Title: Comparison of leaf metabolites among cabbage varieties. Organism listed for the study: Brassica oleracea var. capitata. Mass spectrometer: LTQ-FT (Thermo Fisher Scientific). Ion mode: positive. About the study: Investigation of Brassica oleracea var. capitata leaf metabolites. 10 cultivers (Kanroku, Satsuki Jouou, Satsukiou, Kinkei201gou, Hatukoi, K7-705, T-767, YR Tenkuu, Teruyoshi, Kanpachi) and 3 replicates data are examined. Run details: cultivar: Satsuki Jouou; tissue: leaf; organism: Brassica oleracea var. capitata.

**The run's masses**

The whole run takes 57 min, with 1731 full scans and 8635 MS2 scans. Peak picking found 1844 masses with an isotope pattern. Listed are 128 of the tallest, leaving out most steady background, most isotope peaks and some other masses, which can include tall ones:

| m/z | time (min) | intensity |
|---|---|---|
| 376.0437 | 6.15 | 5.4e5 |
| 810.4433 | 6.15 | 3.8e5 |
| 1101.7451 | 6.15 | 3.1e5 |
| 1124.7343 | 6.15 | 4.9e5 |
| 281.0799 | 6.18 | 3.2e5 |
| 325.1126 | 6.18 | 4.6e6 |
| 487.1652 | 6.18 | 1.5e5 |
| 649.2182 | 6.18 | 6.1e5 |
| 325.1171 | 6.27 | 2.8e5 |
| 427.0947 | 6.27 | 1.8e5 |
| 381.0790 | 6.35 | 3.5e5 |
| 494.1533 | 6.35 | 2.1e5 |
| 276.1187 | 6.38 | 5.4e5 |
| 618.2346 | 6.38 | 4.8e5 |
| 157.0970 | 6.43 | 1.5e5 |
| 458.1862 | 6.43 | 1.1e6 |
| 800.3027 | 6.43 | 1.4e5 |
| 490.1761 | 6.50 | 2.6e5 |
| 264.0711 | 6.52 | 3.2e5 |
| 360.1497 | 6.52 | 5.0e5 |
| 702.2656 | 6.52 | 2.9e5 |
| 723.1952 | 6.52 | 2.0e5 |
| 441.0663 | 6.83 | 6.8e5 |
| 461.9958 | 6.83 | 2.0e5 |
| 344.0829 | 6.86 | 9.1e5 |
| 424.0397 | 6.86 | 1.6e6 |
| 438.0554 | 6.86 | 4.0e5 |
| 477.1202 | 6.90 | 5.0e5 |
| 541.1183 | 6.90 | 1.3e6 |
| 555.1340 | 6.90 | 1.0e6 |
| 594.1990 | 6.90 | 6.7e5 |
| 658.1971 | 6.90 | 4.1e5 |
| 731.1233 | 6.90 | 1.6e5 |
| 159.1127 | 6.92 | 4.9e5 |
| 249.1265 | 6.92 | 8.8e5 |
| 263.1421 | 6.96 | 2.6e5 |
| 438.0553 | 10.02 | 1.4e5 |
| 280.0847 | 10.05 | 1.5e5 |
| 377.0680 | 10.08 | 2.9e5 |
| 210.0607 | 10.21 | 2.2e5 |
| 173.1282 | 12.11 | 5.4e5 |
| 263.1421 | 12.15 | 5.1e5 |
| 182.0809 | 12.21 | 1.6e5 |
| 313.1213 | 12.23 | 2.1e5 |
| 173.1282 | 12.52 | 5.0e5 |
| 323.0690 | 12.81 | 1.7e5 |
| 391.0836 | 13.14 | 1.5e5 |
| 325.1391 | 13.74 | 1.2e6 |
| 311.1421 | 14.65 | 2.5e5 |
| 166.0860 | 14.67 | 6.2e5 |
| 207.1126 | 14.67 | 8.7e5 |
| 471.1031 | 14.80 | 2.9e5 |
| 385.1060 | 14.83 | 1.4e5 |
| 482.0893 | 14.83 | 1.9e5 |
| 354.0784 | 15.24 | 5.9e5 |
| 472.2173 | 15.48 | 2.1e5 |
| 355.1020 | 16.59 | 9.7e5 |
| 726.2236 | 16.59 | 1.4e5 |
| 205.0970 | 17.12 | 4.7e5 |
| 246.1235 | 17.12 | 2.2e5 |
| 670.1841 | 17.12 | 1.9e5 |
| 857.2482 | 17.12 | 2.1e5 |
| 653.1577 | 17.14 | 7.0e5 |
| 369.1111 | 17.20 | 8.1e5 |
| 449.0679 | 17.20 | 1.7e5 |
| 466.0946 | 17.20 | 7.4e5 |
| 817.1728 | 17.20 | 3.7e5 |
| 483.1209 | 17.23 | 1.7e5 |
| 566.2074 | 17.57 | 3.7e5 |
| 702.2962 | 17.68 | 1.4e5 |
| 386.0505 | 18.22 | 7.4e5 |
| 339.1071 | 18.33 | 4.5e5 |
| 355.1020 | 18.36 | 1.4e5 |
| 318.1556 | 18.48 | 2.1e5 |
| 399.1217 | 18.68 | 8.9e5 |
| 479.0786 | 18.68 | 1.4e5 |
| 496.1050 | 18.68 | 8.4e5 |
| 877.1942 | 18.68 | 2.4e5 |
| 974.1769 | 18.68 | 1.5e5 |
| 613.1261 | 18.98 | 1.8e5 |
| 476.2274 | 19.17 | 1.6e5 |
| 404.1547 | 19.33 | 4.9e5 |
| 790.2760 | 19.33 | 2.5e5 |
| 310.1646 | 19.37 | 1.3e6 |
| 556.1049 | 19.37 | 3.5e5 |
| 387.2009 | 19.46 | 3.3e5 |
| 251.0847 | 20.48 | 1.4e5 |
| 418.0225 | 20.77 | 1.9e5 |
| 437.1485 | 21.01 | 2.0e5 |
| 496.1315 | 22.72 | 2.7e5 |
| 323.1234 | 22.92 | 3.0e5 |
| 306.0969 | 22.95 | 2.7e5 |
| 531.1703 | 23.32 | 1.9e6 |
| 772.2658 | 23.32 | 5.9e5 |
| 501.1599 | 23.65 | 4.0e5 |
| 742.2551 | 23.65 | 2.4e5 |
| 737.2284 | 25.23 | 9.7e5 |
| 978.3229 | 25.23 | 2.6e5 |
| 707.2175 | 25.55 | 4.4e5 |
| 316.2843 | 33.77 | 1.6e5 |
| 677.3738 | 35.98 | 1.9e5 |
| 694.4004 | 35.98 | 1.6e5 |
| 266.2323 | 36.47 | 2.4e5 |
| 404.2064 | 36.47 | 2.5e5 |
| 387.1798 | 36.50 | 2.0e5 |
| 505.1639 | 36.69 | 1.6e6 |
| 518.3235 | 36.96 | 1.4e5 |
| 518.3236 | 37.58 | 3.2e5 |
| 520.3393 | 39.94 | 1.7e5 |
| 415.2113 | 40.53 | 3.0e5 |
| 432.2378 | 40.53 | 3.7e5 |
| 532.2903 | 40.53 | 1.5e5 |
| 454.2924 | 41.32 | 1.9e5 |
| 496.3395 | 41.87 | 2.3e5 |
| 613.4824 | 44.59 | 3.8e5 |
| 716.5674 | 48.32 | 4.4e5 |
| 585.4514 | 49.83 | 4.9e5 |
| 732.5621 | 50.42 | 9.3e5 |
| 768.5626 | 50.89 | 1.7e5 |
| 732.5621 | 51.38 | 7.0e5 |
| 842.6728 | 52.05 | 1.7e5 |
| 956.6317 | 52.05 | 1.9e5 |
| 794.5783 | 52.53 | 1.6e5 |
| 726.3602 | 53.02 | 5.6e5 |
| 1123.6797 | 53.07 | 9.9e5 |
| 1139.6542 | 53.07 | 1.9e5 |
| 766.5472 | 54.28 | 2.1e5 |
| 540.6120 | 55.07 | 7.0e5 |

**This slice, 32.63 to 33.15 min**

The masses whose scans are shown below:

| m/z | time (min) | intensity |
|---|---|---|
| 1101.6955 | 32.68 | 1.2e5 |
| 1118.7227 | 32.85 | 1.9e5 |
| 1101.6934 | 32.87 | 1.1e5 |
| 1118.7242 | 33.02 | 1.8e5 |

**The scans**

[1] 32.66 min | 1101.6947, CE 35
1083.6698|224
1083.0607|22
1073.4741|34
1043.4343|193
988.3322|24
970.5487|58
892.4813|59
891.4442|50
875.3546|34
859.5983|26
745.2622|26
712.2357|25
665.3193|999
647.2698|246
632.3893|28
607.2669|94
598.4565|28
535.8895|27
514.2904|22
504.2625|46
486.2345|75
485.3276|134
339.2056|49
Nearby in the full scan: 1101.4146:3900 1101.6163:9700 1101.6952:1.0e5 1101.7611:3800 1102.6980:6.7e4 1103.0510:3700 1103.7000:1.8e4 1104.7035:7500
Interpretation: [M+H]+ of C60H92N8O11; a weak lead is Aureobasidin A, CCC(C)C1NC(=O)C2CCCN2C(=O)C(Cc2ccccc2)N(C)C(=O)C(Cc2ccccc2)NC(=O)C(C(C)C)N(C)C(=O)C(C(C)CC)OC(=O)C(C(C)(C)O)N(C)C(=O)C(CC(C)C)NC(=O)C(C(C)C)N(C)C1=O or something close to it. A better scan would help confirm this. Estimated probability 0.52.
Fragment ions:
  970.5487: C54H76N5O11+
  892.4813: C46H66N7O11+

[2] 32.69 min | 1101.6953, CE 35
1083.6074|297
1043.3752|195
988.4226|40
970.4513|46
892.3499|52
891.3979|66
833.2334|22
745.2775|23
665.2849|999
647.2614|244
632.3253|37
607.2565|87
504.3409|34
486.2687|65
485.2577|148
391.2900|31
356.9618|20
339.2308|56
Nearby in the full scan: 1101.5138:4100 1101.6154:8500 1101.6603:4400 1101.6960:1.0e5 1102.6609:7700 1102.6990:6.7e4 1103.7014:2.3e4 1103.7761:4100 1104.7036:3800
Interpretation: [M+H]+ of C60H92N8O11; a weak lead is Aureobasidin A, CCC(C)C1NC(=O)C2CCCN2C(=O)C(Cc2ccccc2)N(C)C(=O)C(Cc2ccccc2)NC(=O)C(C(C)C)N(C)C(=O)C(C(C)CC)OC(=O)C(C(C)(C)O)N(C)C(=O)C(CC(C)C)NC(=O)C(C(C)C)N(C)C1=O or something close to it. Estimated probability 0.56.

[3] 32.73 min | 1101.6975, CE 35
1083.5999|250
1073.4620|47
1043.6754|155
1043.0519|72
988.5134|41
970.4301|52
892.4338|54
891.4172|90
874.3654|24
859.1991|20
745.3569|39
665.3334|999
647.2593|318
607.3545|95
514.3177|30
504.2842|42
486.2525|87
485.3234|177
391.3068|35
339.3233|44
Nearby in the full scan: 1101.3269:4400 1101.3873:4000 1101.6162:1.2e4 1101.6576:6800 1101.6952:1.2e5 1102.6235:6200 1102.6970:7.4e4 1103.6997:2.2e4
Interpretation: [M+H]+ of C60H92N8O11; a weak lead is Aureobasidin A, CCC(C)C1NC(=O)C2CCCN2C(=O)C(Cc2ccccc2)N(C)C(=O)C(Cc2ccccc2)NC(=O)C(C(C)C)N(C)C(=O)C(C(C)CC)OC(=O)C(C(C)(C)O)N(C)C(=O)C(CC(C)C)NC(=O)C(C(C)C)N(C)C1=O or something close to it. A better scan would help confirm this. Estimated probability 0.52.

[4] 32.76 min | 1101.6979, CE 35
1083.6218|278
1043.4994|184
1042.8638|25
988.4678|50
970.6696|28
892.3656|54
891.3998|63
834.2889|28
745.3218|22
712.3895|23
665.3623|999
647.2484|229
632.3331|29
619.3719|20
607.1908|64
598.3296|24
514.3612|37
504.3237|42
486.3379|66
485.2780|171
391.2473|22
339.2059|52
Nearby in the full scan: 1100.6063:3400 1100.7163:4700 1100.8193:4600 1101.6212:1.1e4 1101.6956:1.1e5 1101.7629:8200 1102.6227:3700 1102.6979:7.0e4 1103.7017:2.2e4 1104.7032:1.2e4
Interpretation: [M+H]+ of C60H92N8O11; a weak lead is Aureobasidin A, CCC(C)C1NC(=O)C2CCCN2C(=O)C(Cc2ccccc2)N(C)C(=O)C(Cc2ccccc2)NC(=O)C(C(C)C)N(C)C(=O)C(C(C)CC)OC(=O)C(C(C)(C)O)N(C)C(=O)C(CC(C)C)NC(=O)C(C(C)C)N(C)C1=O or something close to it. A better scan would help confirm this. Estimated probability 0.52.

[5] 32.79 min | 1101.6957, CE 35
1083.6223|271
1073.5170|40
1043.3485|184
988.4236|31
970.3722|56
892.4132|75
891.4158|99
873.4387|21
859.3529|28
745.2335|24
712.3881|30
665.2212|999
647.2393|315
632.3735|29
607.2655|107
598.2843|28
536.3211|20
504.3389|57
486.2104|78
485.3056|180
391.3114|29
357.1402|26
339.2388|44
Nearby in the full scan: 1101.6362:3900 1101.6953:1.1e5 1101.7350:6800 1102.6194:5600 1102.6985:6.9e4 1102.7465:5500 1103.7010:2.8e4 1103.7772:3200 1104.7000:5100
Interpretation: [M+H]+ of C60H92N8O11; a weak lead is Aureobasidin A, CCC(C)C1NC(=O)C2CCCN2C(=O)C(Cc2ccccc2)N(C)C(=O)C(Cc2ccccc2)NC(=O)C(C(C)C)N(C)C(=O)C(C(C)CC)OC(=O)C(C(C)(C)O)N(C)C(=O)C(CC(C)C)NC(=O)C(C(C)C)N(C)C1=O or something close to it. Estimated probability 0.56.
Fragment ions:
  665.2212: C31H33N6O11+

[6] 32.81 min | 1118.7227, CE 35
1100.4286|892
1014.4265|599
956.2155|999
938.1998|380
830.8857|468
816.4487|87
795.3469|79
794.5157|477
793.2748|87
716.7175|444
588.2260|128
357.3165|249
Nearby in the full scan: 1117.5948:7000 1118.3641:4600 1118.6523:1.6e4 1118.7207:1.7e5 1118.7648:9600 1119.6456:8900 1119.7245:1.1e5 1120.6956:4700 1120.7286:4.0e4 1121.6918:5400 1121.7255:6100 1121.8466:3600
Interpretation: Best ion formula, uncertain: C60H96N9O11+. Another ion of the same compound would help confirm this. Much of the strong signal is not assigned to this ion.

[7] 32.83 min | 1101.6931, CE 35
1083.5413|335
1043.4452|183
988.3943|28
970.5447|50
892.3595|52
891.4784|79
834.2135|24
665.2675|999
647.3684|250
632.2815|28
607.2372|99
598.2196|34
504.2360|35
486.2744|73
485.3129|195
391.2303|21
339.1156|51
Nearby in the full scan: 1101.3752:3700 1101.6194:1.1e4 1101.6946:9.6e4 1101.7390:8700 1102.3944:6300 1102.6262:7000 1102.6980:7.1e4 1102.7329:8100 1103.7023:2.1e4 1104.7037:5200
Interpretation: [M+H]+ of C60H92N8O11; a weak lead is Aureobasidin A, CCC(C)C1NC(=O)C2CCCN2C(=O)C(Cc2ccccc2)N(C)C(=O)C(Cc2ccccc2)NC(=O)C(C(C)C)N(C)C(=O)C(C(C)CC)OC(=O)C(C(C)(C)O)N(C)C(=O)C(CC(C)C)NC(=O)C(C(C)C)N(C)C1=O or something close to it. A better scan would help confirm this. Estimated probability 0.52.
Fragment ions:
  891.4784: C47H67N6O11+

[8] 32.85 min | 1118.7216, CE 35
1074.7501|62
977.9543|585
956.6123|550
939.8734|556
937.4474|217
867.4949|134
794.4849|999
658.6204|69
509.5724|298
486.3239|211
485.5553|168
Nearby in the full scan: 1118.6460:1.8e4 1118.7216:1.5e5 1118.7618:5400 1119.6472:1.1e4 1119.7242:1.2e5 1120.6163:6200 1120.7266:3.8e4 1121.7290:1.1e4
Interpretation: [M+NH4]+ of C60H92N8O11; a weak lead is Aureobasidin A, CCC(C)C1NC(=O)C2CCCN2C(=O)C(Cc2ccccc2)N(C)C(=O)C(Cc2ccccc2)NC(=O)C(C(C)C)N(C)C(=O)C(C(C)CC)OC(=O)C(C(C)(C)O)N(C)C(=O)C(CC(C)C)NC(=O)C(C(C)C)N(C)C1=O or something close to it. Another ion of the same compound would help confirm this. Estimated probability 0.50.
Fragment ions:
  509.5724: C34H73N2+

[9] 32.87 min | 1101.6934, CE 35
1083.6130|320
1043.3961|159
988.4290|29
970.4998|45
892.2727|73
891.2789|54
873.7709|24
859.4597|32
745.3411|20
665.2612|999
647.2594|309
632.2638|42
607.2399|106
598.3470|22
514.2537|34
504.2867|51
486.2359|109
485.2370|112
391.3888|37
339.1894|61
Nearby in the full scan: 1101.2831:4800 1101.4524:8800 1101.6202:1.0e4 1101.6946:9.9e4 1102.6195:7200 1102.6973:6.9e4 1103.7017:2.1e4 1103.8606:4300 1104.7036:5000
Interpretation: [M+H]+ of C60H92N8O11; a weak lead is Aureobasidin A, CCC(C)C1NC(=O)C2CCCN2C(=O)C(Cc2ccccc2)N(C)C(=O)C(Cc2ccccc2)NC(=O)C(C(C)C)N(C)C(=O)C(C(C)CC)OC(=O)C(C(C)(C)O)N(C)C(=O)C(CC(C)C)NC(=O)C(C(C)C)N(C)C1=O or something close to it. A better scan would help confirm this. Estimated probability 0.52.

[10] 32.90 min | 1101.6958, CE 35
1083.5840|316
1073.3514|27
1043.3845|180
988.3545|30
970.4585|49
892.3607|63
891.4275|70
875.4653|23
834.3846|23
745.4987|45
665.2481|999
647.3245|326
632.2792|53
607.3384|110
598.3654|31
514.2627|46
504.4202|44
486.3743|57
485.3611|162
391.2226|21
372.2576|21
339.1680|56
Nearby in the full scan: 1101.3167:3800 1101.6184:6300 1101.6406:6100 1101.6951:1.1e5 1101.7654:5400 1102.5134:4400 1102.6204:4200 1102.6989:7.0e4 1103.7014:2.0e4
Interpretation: [M+H]+ of C60H92N8O11; a weak lead is Aureobasidin A, CCC(C)C1NC(=O)C2CCCN2C(=O)C(Cc2ccccc2)N(C)C(=O)C(Cc2ccccc2)NC(=O)C(C(C)C)N(C)C(=O)C(C(C)CC)OC(=O)C(C(C)(C)O)N(C)C(=O)C(CC(C)C)NC(=O)C(C(C)C)N(C)C1=O or something close to it. A better scan would help confirm this. Estimated probability 0.52.
Fragment ions:
  665.2481: C33H37N4O11+

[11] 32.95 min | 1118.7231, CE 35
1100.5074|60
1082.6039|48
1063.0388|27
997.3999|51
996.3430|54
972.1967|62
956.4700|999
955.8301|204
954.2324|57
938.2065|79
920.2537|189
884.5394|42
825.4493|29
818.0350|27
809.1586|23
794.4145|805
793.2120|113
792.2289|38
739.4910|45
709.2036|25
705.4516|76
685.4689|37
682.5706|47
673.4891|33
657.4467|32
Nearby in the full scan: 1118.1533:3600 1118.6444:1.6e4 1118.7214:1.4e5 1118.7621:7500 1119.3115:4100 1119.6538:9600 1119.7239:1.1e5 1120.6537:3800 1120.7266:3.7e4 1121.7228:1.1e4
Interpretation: Best ion formula, uncertain: C60H96N9O11+. Another ion of the same compound would help confirm this. Much of the strong signal is not assigned to this ion.

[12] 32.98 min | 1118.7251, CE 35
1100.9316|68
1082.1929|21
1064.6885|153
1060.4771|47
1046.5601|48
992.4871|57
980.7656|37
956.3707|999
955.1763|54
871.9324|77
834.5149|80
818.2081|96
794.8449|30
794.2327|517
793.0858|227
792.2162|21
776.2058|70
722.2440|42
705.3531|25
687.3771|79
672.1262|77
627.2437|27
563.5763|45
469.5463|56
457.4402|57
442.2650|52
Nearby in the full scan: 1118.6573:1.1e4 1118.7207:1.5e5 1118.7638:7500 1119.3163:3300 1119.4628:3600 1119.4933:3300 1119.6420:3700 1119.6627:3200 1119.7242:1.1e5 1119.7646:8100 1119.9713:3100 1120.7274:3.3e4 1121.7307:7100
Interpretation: Best ion formula, uncertain: C60H96N9O11+. Another ion of the same compound would help confirm this. Much of the strong signal is not assigned to this ion.

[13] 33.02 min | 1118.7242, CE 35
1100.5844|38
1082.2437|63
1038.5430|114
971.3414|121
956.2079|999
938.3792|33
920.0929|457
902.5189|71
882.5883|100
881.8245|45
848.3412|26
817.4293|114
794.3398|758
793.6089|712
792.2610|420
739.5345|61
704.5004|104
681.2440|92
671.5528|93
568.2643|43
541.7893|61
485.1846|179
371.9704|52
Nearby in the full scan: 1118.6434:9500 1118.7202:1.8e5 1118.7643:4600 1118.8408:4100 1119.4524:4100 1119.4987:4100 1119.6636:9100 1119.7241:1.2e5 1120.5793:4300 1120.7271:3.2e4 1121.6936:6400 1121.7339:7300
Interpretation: Best ion formula, uncertain: C60H96N9O11+. Another ion of the same compound would help confirm this. Much of the strong signal is not assigned to this ion.

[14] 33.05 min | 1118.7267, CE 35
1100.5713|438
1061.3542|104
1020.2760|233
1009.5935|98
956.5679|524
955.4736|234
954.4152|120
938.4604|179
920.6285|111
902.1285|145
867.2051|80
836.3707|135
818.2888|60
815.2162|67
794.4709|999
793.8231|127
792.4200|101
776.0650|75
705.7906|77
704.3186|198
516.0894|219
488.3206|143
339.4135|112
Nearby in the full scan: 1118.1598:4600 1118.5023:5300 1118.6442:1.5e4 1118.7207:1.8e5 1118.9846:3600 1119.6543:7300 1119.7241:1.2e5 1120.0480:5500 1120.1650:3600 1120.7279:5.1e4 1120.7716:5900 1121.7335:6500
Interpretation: Best ion formula, uncertain: C60H96N9O11+. Another ion of the same compound would help confirm this. Estimated probability 0.66.

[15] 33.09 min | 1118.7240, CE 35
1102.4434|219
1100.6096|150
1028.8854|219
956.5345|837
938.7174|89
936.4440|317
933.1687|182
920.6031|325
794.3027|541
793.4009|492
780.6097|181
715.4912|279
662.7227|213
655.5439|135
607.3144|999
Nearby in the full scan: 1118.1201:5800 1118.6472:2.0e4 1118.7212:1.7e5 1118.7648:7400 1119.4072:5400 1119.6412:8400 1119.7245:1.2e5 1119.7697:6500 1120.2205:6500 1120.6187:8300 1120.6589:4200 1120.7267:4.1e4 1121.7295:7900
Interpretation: Best ion formula, uncertain: C60H96N9O11+. Another ion of the same compound would help confirm this. Much of the strong signal is not assigned to this ion.

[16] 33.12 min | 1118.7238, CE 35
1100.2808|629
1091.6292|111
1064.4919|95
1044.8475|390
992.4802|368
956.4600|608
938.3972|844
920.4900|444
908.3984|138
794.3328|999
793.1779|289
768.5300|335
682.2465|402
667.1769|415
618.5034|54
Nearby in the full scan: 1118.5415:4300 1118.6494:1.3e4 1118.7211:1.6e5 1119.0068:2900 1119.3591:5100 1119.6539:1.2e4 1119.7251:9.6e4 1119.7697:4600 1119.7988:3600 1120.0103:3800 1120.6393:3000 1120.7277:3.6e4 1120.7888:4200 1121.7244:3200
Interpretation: Best ion formula, uncertain: C60H96N9O11+. Another ion of the same compound would help confirm this. Much of the strong signal is not assigned to this ion.

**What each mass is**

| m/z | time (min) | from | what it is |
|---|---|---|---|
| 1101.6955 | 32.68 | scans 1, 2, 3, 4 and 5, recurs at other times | tentatively Aureobasidin A or an isomer, C60H92N8O11 [M+H]+ (perhaps background, or a peak's tail) |
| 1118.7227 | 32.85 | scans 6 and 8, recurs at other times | tentatively Aureobasidin A or an isomer, C60H92N8O11 [M+NH4]+ (perhaps background, or a peak's tail) |
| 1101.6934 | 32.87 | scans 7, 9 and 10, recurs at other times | tentatively Aureobasidin A or an isomer, C60H92N8O11 [M+H]+ (perhaps background, or a peak's tail) |
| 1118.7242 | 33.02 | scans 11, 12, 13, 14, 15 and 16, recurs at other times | tentatively C60H96N9O11+ (the spectrum may be mixed) (perhaps background, or a peak's tail) |